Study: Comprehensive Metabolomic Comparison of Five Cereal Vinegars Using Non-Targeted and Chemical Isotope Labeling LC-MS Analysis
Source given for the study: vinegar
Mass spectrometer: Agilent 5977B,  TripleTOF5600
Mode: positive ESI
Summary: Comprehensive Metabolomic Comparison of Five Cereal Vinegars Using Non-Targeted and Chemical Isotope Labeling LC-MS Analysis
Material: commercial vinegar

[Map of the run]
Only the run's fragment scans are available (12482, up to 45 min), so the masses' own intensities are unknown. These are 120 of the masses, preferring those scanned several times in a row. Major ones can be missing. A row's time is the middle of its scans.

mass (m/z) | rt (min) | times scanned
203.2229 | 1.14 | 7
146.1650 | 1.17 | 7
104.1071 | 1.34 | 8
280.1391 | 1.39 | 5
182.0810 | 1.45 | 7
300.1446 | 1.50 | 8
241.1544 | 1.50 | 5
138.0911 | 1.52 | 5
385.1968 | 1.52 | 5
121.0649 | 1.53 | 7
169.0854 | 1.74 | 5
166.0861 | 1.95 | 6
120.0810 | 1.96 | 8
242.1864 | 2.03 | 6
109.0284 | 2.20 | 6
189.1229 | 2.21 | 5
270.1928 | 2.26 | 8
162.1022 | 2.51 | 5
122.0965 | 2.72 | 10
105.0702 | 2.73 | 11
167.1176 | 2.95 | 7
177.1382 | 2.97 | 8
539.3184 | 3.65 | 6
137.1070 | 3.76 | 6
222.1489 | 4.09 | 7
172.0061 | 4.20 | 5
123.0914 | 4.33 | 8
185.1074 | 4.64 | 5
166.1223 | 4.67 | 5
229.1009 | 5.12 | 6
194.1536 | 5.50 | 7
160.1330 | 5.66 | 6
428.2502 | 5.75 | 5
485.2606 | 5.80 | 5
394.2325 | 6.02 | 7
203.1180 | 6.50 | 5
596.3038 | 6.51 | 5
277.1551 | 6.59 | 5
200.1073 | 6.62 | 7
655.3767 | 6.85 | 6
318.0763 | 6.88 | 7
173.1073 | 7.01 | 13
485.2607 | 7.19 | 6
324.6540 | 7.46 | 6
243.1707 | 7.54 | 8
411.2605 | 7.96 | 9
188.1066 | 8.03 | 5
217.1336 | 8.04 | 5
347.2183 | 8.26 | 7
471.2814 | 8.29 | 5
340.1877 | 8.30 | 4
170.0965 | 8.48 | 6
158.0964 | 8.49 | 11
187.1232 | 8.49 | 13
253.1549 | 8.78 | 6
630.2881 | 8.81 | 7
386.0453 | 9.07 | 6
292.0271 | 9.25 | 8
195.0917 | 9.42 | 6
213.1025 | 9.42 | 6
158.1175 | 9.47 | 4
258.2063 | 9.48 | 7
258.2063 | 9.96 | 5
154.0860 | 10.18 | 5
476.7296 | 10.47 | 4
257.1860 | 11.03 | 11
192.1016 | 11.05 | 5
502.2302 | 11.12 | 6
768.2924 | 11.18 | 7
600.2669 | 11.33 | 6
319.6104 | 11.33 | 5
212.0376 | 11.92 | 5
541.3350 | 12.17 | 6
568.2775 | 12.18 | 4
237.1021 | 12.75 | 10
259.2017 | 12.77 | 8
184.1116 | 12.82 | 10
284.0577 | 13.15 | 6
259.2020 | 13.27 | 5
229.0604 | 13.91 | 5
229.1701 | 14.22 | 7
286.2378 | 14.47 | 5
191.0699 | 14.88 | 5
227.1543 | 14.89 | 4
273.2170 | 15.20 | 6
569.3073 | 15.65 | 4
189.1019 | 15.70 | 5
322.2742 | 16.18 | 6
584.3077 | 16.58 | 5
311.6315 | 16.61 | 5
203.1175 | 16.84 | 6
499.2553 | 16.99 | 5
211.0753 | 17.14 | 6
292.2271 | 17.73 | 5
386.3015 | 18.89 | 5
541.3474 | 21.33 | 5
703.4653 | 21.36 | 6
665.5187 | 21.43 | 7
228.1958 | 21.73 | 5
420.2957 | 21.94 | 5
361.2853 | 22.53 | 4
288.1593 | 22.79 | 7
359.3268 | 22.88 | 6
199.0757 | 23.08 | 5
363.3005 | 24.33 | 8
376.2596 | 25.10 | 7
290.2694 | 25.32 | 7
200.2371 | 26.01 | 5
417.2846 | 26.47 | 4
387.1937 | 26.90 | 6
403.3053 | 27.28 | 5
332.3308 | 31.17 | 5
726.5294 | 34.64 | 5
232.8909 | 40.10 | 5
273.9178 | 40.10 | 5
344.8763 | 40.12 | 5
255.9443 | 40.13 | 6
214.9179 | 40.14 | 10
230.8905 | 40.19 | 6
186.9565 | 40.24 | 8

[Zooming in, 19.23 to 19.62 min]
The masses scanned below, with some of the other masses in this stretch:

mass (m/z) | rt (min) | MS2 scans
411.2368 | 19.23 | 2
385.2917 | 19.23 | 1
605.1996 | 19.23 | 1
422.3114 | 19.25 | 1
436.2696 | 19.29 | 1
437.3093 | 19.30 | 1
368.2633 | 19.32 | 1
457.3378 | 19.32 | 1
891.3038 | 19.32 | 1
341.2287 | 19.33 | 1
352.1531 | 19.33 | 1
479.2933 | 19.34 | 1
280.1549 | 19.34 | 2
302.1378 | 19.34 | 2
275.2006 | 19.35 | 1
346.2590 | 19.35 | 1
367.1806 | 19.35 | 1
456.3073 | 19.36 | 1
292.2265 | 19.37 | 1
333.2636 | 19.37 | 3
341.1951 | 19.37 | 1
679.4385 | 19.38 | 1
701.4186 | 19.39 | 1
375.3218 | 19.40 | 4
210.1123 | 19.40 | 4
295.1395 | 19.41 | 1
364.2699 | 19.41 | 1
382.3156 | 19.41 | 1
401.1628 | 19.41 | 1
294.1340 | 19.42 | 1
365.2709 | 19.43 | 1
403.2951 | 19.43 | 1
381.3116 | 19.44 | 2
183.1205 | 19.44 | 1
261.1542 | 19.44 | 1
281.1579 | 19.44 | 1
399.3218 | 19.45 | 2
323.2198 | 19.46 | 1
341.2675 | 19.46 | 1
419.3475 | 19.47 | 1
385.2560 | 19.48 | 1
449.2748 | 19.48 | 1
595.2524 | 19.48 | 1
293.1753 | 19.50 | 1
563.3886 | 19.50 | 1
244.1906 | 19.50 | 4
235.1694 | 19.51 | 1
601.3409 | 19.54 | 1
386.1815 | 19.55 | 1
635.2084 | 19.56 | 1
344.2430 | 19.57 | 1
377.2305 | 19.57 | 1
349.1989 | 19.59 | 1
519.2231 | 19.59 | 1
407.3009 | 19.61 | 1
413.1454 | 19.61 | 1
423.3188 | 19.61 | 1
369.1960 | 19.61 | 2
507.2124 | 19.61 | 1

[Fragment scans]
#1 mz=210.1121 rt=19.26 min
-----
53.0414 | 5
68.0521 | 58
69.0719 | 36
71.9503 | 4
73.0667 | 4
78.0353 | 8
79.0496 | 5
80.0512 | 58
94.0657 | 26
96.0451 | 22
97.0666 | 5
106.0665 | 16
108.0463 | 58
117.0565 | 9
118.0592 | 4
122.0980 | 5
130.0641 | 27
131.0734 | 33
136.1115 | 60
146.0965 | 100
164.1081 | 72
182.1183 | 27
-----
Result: Ion C11H16NO3+, likely [M+H]+ of C11H15NO3; structure open. Estimated probability 0.96.
Possible structures for C11H15NO3 [M+H]+ (probability):
- 2-(2-formylpyrrol-1-yl)-4-methylpentanoic acid, CC(C)CC(C(=O)O)n1cccc1C=O 0.24
- 2-(2-formylpyrrol-1-yl)-3-methylpentanoic acid, CCC(C)C(C(=O)O)n1cccc1C=O 0.15
- 6-(5-formyl-1H-pyrrol-2-yl)hexanoic acid, O=Cc1ccc(CCCCCC(=O)O)[nH]1 0.05
- something else 0.56
Peak assignments:
- 94.0657 = C6H8N+
- 96.0451 = C5H6NO+
- 106.0665 = C7H8N+
- 131.0734 = C9H9N+•
- 136.1115 = C9H14N+ (C2H2O3 lost)
- 146.0965 = C10H12N+ (CH2O2 + H2O lost)
- 164.1081 = C10H14NO+ (CH2O2 lost)
- 182.1183 = C10H16NO2+ (CO lost)

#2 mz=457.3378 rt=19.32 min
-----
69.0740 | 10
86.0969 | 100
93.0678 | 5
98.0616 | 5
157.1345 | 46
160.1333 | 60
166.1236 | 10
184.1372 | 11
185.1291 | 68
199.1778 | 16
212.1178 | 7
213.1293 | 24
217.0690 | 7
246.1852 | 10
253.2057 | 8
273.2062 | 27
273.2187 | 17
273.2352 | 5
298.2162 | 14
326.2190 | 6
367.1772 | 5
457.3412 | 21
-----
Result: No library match. Formula candidates: C23H45N4O5+, score 0.10. Small ions: 157.1345 C8H17N2O+, 86.0969 C5H12N+. Often a marker: 86.0969 (leucine or isoleucine immonium); isomers are possible.

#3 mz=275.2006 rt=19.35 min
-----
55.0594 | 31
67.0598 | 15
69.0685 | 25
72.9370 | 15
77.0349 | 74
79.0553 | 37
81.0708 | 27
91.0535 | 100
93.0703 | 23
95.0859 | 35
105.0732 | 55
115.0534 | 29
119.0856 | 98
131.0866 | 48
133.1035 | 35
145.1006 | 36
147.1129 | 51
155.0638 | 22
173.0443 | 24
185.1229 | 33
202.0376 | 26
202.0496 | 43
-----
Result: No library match. Formula: undetermined. Small ions: 131.0866 C10H11+, 119.0856 C9H11+, 95.0859 C7H11+, 93.0703 C7H9+, 81.0708 C6H9+, 79.0553 C6H7+.

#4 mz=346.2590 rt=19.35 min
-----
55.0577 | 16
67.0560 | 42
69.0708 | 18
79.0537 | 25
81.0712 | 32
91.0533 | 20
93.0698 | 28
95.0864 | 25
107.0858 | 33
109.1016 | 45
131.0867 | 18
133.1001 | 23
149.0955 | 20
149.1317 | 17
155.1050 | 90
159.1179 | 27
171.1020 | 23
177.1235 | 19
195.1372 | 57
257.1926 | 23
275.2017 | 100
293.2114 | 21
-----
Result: Ion C18H36NO5+, likely [M+NH4]+ of C18H32O5; structure open. Estimated probability 0.94.
Peak assignments:
- 69.0708 = C5H9+
- 79.0537 = C6H7+
- 81.0712 = C6H9+
- 93.0698 = C7H9+
- 95.0864 = C7H11+
- 107.0858 = C8H11+
- 109.1016 = C8H13+
- 131.0867 = C10H11+
- 149.0955 = C10H13O+
- 149.1317 = C11H17+
- 159.1179 = C12H15+
- 171.1020 = C9H15O3+
- 257.1926 = C18H25O+
- 275.2017 = C18H27O2+
- 293.2114 = C18H29O3+ (2 H2O + NH3 lost)

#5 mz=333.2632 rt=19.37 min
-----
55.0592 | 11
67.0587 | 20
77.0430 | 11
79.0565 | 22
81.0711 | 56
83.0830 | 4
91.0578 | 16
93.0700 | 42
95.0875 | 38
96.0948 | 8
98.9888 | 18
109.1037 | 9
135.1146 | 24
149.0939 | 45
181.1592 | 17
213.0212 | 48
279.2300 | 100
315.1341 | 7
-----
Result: Ion C18H37O5+, likely [M+H]+ of C18H36O5; structure open.

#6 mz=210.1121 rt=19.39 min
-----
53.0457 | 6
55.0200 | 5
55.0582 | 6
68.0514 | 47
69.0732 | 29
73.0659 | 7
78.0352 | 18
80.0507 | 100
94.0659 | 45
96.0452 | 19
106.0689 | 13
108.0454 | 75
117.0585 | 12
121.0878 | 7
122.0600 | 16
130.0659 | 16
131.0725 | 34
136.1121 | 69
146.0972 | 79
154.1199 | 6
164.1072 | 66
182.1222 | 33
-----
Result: Ion C11H16NO3+, likely [M+H]+ of C11H15NO3; structure open. Estimated probability 0.96.
Possible structures for C11H15NO3 [M+H]+ (probability):
- 2-(2-formylpyrrol-1-yl)-4-methylpentanoic acid, CC(C)CC(C(=O)O)n1cccc1C=O 0.24
- 2-(2-formylpyrrol-1-yl)-3-methylpentanoic acid, CCC(C)C(C(=O)O)n1cccc1C=O 0.15
- 6-(5-formyl-1H-pyrrol-2-yl)hexanoic acid, O=Cc1ccc(CCCCCC(=O)O)[nH]1 0.05
- something else 0.56
Peak assignments:
- 73.0659 = C4H9O+
- 80.0507 = C5H6N+
- 94.0659 = C6H8N+
- 96.0452 = C5H6NO+
- 108.0454 = C6H6NO+
- 117.0585 = C8H7N+•
- 122.0600 = C7H8NO+ (C4H8O2 lost)
- 130.0659 = C9H8N+
- 131.0725 = C9H9N+•
- 136.1121 = C9H14N+ (C2H2O3 lost)
- 146.0972 = C10H12N+ (CH2O2 + H2O lost)
- 164.1072 = C10H14NO+ (CH2O2 lost)

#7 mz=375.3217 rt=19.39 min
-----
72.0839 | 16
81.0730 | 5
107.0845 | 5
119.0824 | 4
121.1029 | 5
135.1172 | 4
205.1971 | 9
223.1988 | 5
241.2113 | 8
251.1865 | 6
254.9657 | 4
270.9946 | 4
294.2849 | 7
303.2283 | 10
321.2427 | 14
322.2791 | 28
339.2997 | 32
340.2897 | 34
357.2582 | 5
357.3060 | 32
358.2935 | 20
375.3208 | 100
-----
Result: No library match. Formula: undetermined. Small ions: 135.1172 C10H15+.

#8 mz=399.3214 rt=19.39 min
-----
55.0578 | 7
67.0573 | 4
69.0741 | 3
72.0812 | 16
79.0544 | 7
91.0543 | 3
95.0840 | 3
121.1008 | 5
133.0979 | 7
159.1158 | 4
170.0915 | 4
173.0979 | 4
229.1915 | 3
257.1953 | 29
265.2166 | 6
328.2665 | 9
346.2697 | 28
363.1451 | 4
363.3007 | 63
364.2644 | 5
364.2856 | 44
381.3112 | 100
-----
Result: Ion C22H43N2O4+, likely [M+H]+ of C22H42N2O4; structure open. Estimated probability 0.82.
Peak assignments:
- 72.0812 = C4H10N+
- 79.0544 = C6H7+
- 121.1008 = C9H13+
- 133.0979 = C5H13N2O2+
- 265.2166 = C17H29O2+
- 328.2665 = C22H34NO+
- 363.3007 = C22H39N2O2+ (2 H2O lost)
- 364.2856 = C22H38NO3+ (H2O + NH3 lost)
- 381.3112 = C22H41N2O3+ (H2O lost)

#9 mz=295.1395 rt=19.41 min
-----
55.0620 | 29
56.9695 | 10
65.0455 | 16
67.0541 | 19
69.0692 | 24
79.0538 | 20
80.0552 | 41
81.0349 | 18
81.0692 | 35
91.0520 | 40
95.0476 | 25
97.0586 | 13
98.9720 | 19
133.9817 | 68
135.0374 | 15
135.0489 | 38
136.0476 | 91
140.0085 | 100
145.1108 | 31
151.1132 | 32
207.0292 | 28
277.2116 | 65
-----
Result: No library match. Formula: undetermined. Small ions: 151.1132 C10H15O+, 79.0538 C6H7+, 69.0692 C5H9+, 67.0541 C5H7+.

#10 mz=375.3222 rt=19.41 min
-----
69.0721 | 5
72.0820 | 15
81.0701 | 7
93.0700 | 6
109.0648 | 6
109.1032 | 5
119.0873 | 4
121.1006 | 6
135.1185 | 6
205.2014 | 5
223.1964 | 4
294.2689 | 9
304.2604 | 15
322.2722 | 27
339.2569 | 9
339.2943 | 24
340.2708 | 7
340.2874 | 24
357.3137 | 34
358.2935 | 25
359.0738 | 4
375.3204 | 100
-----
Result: Best ion formula, uncertain: C20H43N2O4+.

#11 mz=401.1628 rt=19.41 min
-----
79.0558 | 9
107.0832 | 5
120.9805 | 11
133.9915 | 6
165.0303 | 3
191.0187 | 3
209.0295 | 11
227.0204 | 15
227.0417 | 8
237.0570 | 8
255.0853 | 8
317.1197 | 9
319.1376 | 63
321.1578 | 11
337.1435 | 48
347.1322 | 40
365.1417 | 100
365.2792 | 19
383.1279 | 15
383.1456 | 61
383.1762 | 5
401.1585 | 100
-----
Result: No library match. Formula: undetermined. Neutral losses: 2 H2O to 365.1417, 3 H2O to 347.1322.

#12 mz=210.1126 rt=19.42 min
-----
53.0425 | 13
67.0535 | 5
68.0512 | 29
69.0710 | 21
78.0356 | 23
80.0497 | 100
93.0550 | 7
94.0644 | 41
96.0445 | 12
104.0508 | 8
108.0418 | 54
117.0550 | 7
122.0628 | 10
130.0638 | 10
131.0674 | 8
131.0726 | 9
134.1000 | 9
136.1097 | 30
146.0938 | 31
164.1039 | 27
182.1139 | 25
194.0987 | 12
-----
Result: Best ion formula, uncertain: C11H16NO3+. A better scan would help confirm this.

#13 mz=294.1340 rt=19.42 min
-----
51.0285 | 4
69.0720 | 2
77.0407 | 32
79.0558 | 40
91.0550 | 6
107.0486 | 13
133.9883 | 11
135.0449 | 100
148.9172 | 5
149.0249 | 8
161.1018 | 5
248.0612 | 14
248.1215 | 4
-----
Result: Ion C15H20NO5+, likely [M+H]+ of C15H19NO5; structure open. Estimated probability 0.77.
Peak assignments:
- 91.0550 = C7H7+
- 107.0486 = C7H7O+
- 135.0449 = C8H7O2+
- 149.0249 = C8H5O3+

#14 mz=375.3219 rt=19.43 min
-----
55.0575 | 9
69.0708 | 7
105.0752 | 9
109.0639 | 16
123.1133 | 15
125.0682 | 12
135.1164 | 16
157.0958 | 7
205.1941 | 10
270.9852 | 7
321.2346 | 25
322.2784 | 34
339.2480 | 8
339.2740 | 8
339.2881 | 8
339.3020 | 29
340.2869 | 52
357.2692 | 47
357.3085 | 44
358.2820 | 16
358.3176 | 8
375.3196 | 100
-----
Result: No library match. Formula: undetermined. Neutral losses: H2O + NH3 to 340.2869, 2 H2O to 339.3020. Small ions: 69.0708 C5H9+.

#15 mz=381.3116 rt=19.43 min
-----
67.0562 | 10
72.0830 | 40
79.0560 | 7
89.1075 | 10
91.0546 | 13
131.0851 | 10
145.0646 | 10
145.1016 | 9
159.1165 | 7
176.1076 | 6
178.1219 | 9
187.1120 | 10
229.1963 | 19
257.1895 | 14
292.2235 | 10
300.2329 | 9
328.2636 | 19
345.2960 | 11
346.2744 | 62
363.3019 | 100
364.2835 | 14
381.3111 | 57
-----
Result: Best ion formula, uncertain: C22H41N2O3+. Estimated probability 0.85.
Peak assignments:
- 89.1075 = C4H13N2+
- 91.0546 = C7H7+
- 131.0851 = C10H11+
- 145.0646 = C10H9O+
- 145.1016 = C11H13+
- 159.1165 = C12H15+
- 176.1076 = C11H14NO+
- 178.1219 = C11H16NO+
- 187.1120 = C13H15O+
- 300.2329 = C20H30NO+
- 328.2636 = C22H34NO+ (2 H2O + NH3 lost)
- 346.2744 = C22H36NO2+ (H2O + NH3 lost)
- 363.3019 = C22H39N2O2+ (H2O lost)
- 364.2835 = C22H38NO3+ (NH3 lost)
- 381.3111 = precursor

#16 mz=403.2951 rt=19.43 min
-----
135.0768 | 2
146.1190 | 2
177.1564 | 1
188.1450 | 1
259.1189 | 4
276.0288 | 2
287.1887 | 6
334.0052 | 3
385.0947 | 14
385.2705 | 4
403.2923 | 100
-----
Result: Best ion formula, uncertain: C22H40N2NaO3+. Another ion of the same compound would help confirm this.

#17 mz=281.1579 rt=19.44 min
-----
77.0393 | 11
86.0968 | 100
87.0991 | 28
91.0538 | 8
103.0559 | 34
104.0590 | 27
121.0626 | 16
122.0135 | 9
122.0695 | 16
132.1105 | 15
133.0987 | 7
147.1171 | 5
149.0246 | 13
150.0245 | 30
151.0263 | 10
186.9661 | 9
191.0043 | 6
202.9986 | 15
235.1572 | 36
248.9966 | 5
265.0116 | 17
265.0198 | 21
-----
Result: Best ion formula, uncertain: C15H22NO4+. What was isolated is the M+1 isotope of that ion.

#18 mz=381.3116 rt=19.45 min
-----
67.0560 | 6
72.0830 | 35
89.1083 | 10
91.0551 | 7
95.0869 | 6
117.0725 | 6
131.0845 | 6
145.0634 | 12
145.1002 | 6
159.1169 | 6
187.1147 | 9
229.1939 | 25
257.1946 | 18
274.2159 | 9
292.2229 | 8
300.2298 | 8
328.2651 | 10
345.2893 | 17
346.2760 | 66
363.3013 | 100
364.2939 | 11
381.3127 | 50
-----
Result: Best ion formula, uncertain: C22H41N2O3+. Estimated probability 0.81.
Peak assignments:
- 89.1083 = C4H13N2+
- 91.0551 = C7H7+
- 95.0869 = C7H11+
- 159.1169 = C12H15+
- 328.2651 = C22H34NO+ (2 H2O + NH3 lost)
- 345.2893 = C22H37N2O+ (2 H2O lost)
- 346.2760 = C22H36NO2+ (H2O + NH3 lost)
- 363.3013 = C22H39N2O2+ (H2O lost)
- 381.3127 = precursor

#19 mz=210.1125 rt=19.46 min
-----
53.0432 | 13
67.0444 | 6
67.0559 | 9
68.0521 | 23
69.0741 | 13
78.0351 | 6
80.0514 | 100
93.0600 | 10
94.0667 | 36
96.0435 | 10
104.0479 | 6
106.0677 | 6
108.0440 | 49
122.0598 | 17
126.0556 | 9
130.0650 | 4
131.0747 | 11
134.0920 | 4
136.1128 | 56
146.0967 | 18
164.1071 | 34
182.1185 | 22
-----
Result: Best ion formula, uncertain: C11H16NO3+. The call may need more than this one scan.

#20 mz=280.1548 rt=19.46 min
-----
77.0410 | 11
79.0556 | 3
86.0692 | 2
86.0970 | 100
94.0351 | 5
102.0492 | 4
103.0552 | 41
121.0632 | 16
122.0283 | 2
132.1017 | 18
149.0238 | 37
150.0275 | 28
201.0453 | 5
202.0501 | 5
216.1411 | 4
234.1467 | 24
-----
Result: Best ion formula, uncertain: C15H22NO4+. Estimated probability 0.83.
Peak assignments:
- 86.0970 = C5H12N+
- 103.0552 = C8H7+
- 132.1017 = C6H14NO2+
- 149.0238 = C8H5O3+

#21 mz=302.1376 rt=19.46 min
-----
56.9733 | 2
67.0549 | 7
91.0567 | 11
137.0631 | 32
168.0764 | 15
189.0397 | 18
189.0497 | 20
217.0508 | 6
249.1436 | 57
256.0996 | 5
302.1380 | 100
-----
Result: Best ion formula, uncertain: C15H21NNaO4+. Another ion of the same compound would help confirm this.

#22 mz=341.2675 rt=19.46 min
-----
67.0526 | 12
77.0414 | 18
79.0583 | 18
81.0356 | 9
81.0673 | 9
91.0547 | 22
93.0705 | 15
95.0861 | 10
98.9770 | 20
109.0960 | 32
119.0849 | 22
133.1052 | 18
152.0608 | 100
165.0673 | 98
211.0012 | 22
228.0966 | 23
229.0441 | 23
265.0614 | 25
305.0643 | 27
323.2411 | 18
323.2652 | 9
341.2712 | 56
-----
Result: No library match. Formula: undetermined. Small ions: 95.0861 C7H11+, 93.0705 C7H9+, 91.0547 C7H7+. Often a marker: 91.0547 (benzyl or tropylium); isomers are possible.

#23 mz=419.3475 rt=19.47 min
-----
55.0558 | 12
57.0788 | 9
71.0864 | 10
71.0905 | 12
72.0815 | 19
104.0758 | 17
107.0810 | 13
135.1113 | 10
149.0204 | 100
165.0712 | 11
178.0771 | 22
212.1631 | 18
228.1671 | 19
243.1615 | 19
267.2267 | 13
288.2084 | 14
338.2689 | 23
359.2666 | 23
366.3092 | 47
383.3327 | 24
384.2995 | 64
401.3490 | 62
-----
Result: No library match. Formula: undetermined. Small ions: 107.0810 C3H11N2O2+, 72.0815 C4H10N+, 71.0864 C5H11+.

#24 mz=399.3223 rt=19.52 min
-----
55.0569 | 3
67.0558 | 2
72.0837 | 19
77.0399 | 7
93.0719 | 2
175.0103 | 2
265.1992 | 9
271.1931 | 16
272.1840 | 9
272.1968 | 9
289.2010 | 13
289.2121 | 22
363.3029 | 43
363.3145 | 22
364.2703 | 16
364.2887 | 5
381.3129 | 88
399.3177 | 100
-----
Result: Best ion formula, uncertain: C22H43N2O4+. Another ion of the same compound would help confirm this. Estimated probability 0.67.
Peak assignments:
- 77.0399 = C6H5+
- 271.1931 = C15H27O4+
- 289.2121 = C14H29N2O4+
- 363.3029 = C22H39N2O2+ (2 H2O lost)
- 381.3129 = C22H41N2O3+ (H2O lost)

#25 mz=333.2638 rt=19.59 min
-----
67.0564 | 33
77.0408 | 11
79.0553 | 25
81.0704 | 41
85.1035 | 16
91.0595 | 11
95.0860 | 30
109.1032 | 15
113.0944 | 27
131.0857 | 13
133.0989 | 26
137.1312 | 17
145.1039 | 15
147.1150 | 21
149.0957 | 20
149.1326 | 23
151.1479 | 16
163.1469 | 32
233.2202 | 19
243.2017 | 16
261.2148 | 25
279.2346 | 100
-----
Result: Best ion formula, uncertain: C18H37O5+. Another ion of the same compound would help confirm this.

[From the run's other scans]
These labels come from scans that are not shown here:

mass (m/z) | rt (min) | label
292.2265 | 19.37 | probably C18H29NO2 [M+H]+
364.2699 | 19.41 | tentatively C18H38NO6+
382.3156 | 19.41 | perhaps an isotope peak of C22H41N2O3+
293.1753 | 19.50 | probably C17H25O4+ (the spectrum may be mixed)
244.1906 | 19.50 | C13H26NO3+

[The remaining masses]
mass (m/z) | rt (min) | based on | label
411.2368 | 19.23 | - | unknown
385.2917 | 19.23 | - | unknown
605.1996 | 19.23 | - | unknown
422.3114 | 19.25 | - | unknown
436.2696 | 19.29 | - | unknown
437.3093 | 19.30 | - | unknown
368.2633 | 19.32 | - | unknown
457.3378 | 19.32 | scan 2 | unknown
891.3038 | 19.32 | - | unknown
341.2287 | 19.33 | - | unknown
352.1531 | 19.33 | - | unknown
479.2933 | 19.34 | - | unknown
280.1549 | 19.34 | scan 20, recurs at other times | tentatively C15H22NO4+ (perhaps background, or a peak's tail)
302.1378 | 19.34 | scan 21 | tentatively C15H21NNaO4+
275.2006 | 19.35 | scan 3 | unknown
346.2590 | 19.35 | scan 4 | probably C18H32O5 [M+NH4]+
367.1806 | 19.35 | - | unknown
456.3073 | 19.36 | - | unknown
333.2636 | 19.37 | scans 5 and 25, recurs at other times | probably C18H36O5 [M+H]+ (perhaps background, or a peak's tail)
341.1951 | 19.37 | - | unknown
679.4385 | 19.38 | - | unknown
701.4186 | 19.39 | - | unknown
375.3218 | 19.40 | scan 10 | tentatively C20H43N2O4+
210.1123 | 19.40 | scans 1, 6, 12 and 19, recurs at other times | probably C11H15NO3 [M+H]+ (perhaps background, or a peak's tail)
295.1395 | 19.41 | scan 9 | unknown
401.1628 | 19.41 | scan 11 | unknown
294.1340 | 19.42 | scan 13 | probably C15H19NO5 [M+H]+
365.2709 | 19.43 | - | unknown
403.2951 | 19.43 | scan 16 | tentatively C22H40N2NaO3+
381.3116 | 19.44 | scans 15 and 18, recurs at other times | tentatively C22H41N2O3+ (perhaps background, or a peak's tail)
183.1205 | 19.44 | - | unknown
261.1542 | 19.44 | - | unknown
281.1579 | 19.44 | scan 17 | perhaps an isotope peak of C15H22NO4+
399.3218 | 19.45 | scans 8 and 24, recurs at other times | probably C22H42N2O4 [M+H]+ (perhaps background, or a peak's tail)
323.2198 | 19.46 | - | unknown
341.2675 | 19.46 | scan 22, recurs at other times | unknown (perhaps background, or a peak's tail)
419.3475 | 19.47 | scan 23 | unknown
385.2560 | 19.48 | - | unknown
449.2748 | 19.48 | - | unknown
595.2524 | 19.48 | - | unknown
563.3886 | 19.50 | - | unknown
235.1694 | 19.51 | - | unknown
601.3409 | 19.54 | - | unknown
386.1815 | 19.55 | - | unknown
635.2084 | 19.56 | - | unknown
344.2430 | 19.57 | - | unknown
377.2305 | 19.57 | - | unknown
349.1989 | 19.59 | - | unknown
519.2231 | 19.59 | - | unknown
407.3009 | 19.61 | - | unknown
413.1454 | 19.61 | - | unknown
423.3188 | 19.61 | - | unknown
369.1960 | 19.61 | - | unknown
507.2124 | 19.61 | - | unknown